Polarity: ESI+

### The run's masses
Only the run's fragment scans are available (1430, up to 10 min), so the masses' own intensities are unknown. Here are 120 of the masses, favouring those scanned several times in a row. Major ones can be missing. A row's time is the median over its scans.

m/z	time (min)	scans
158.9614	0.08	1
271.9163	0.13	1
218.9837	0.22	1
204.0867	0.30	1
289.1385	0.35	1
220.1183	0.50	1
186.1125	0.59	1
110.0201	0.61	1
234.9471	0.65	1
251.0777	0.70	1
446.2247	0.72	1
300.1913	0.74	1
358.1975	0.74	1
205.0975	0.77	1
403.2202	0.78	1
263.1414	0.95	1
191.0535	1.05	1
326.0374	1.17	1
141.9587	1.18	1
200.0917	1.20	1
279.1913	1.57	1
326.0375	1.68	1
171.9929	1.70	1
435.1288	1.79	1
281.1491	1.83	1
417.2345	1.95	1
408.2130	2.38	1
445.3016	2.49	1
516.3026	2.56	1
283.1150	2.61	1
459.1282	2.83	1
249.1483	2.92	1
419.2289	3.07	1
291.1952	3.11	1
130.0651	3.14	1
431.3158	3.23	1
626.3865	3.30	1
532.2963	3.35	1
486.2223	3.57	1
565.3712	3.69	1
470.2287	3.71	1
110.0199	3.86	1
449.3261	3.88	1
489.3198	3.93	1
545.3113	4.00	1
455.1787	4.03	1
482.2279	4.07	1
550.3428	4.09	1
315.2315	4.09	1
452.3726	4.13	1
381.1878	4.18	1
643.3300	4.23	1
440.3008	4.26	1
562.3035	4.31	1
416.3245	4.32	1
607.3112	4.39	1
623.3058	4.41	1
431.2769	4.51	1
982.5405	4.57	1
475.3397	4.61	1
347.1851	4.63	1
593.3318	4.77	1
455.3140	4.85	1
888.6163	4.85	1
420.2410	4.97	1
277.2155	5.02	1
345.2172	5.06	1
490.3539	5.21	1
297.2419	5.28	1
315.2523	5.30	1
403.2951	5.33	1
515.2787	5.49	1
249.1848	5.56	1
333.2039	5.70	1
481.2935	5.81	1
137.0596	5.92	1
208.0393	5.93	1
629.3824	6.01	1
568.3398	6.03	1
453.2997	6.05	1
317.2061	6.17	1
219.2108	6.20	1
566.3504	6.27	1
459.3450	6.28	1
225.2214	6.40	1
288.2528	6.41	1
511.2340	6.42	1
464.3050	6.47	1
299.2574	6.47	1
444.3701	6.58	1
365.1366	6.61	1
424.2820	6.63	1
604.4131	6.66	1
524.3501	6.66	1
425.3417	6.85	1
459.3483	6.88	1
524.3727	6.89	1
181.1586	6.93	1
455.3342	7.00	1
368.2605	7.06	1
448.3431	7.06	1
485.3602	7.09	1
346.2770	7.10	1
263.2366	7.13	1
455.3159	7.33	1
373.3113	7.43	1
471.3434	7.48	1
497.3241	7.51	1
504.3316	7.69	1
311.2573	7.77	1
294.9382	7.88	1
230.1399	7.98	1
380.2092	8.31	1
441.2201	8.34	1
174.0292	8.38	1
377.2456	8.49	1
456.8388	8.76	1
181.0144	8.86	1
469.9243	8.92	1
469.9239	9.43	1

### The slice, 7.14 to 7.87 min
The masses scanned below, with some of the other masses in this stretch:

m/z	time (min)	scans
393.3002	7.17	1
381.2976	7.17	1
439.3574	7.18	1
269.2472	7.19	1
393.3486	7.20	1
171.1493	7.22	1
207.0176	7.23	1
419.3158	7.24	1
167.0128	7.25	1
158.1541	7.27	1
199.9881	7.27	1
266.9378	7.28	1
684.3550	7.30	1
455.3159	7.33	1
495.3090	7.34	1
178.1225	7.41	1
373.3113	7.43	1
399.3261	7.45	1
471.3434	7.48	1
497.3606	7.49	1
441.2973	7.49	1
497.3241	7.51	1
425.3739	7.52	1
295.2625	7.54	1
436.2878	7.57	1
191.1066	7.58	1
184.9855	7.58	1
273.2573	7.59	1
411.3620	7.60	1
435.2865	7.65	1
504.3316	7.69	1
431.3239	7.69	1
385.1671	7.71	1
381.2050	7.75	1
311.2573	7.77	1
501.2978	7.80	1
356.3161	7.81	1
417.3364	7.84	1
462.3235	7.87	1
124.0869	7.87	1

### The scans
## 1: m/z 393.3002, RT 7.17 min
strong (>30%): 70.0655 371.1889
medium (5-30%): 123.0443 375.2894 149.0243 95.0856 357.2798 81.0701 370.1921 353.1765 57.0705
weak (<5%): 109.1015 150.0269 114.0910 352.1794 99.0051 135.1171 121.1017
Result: Precursor loses H2O to 375.2894, 2 H2O to 357.2798. Small ions: 123.0443 C7H7O2+, 95.0856 C7H11+, 81.0701 C6H9+, 70.0655 C4H8N+, 57.0705 C4H9+. Formula: undetermined. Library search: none.

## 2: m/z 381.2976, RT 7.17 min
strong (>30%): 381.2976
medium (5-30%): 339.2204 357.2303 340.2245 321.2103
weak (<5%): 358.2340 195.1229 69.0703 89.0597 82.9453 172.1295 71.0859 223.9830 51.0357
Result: Tentative composition C23H41O4+. This scan alone may not settle the call.

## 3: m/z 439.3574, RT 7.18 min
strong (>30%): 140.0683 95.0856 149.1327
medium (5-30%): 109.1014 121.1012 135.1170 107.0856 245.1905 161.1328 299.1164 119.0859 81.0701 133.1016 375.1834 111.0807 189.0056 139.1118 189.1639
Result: Composition C30H47O2+; not identified further. Confidence 0.99.
Annotated peaks: 81.0701 = C6H9+ | 95.0856 = C7H11+ | 107.0856 = C8H11+ | 109.1014 = C8H13+ | 111.0807 = C7H11O+ | 119.0859 = C9H11+ | 121.1012 = C9H13+ | 133.1016 = C10H13+ | 135.1170 = C10H15+ | 139.1118 = C9H15O+ | 149.1327 = C11H17+ | 161.1328 = C12H17+ | 189.1639 = C14H21+ | 245.1905 = C17H25O+ loss of C13H22O

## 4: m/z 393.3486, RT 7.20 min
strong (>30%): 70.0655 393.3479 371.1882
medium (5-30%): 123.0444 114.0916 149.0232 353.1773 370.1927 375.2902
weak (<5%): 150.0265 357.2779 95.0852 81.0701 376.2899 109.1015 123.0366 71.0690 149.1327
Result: Small ions: 123.0444 C7H7O2+, 114.0916 C6H12NO+, 70.0655 C4H8N+. Formula: undetermined. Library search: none.

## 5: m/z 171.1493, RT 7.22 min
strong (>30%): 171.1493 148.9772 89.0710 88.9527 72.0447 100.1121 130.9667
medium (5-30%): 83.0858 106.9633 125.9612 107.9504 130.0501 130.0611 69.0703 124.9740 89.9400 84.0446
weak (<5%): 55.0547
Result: Likely formula C9H18N2O ([M+H]+, ion C9H19N2O+).

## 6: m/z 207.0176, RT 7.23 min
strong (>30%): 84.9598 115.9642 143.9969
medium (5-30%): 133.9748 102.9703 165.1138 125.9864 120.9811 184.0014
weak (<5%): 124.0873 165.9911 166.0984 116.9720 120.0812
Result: Likely inorganic or metal-containing ion. Confidence 0.80.

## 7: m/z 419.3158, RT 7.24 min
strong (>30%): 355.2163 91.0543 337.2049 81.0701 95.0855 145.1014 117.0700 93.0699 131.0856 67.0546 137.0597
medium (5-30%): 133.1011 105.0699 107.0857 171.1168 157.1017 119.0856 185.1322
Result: Small ions: 171.1168 C13H15+, 157.1017 C12H13+, 145.1014 C11H13+, 133.1011 C10H13+, 131.0856 C10H11+, 119.0856 C9H11+, 117.0700 C9H9+, 107.0857 C8H11+, 105.0699 C8H9+, 95.0855 C7H11+, 93.0699 C7H9+, 91.0543 C7H7+, 81.0701 C6H9+, 67.0546 C5H7+. Formula: undetermined. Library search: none.

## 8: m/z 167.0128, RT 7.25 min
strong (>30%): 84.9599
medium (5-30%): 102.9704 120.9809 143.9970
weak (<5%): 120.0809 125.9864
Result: Likely inorganic or metal-containing ion. Confidence 0.80.

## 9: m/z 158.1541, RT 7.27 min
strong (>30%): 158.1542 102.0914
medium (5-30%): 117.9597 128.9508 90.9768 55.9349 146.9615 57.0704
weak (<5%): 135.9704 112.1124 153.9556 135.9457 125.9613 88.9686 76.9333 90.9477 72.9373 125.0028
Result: Likely formula C9H19NO ([M+H]+, ion C9H20NO+).

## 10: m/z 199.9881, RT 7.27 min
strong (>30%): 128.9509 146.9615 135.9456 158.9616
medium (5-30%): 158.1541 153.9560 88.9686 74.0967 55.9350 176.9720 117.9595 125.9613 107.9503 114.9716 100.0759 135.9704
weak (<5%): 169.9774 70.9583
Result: Likely inorganic or metal-containing ion. Confidence 0.80.

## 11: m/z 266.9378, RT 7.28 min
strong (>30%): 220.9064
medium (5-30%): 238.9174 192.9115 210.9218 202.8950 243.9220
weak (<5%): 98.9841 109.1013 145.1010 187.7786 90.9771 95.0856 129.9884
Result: Likely inorganic or metal-containing ion. Confidence 0.80.

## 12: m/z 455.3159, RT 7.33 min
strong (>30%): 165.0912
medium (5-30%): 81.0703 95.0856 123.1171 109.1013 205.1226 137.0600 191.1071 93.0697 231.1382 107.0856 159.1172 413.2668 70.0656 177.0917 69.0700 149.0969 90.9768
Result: [M+H]+ of C29H42O4; a weak lead is 13'-carboxy-alpha-tocotrienol, CC(=CCCC(C)=CCCC1(C)CCc2c(C)c(O)c(C)c(C)c2O1)CCC=C(C)C(=O)O or something close to it. Confidence 0.51.
Ranked candidates for C29H42O4 [M+H]+: 36% 13'-carboxy-alpha-tocotrienol, CC(=CCCC(C)=CCCC1(C)CCc2c(C)c(O)c(C)c(C)c2O1)CCC=C(C)C(=O)O | 7% CC(=CCCC1(C)CCc2cc(O)c(C)c(C)c2O1)CCC=C(C)CC(C)C=C(C)C(=O)O | 57% other
Annotated peaks: 69.0700 = C5H9+ | 81.0703 = C6H9+ | 93.0697 = C7H9+ | 95.0856 = C7H11+ | 107.0856 = C8H11+ | 109.1013 = C8H13+ | 123.1171 = C9H15+ | 137.0600 = C8H9O2+ | 149.0969 = C10H13O+ | 159.1172 = C12H15+ | 165.0912 = C10H13O2+ | 177.0917 = C11H13O2+ | 191.1071 = C12H15O2+ | 205.1226 = C13H17O2+ | 231.1382 = C15H19O2+ | 413.2668 = C26H37O4+ loss of C3H6

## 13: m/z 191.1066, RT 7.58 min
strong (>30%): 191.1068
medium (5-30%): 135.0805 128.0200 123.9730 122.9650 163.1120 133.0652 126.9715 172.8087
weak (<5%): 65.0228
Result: Tentative composition C12H15O2+.

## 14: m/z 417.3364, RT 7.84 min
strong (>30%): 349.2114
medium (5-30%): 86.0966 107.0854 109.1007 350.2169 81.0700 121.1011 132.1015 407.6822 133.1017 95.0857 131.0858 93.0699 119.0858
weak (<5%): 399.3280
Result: Small ions: 133.1017 C10H13+, 131.0858 C10H11+, 121.1011 C9H13+, 119.0858 C9H11+, 109.1007 C8H13+, 107.0854 C8H11+, 95.0857 C7H11+, 93.0699 C7H9+, 86.0966 C5H12N+, 81.0700 C6H9+. Formula: undetermined. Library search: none.

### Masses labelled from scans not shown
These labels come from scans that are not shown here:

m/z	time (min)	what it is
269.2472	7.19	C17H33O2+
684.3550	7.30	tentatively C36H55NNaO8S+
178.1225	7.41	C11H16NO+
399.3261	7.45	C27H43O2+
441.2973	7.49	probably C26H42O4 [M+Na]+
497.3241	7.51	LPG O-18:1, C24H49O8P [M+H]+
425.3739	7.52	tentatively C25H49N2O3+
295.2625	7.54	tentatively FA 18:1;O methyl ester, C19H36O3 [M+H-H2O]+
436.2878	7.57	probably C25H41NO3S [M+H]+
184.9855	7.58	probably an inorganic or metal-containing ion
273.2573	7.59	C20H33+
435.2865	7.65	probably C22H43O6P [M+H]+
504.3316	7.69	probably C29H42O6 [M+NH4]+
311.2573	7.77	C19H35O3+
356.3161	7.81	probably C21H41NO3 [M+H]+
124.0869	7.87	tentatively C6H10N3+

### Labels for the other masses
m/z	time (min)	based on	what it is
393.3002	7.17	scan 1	unknown
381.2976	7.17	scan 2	tentatively C23H41O4+
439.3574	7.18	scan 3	C30H47O2+
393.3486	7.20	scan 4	unknown
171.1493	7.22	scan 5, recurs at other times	probably C9H18N2O [M+H]+ (perhaps background, or a peak's tail)
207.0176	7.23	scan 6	probably an inorganic or metal-containing ion
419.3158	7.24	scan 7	unknown
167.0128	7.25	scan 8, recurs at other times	probably an inorganic or metal-containing ion (perhaps background, or a peak's tail)
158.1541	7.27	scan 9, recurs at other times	probably C9H19NO [M+H]+ (perhaps background, or a peak's tail)
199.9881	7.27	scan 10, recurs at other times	probably an inorganic or metal-containing ion (perhaps background, or a peak's tail)
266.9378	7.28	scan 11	probably an inorganic or metal-containing ion
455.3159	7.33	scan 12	tentatively 13'-carboxy-alpha-tocotrienol or an isomer, C29H42O4 [M+H]+
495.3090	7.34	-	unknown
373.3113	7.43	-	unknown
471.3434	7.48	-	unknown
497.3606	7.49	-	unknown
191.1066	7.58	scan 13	tentatively C12H15O2+
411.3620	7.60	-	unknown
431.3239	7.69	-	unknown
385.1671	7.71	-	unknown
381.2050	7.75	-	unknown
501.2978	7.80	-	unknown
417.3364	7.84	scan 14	unknown
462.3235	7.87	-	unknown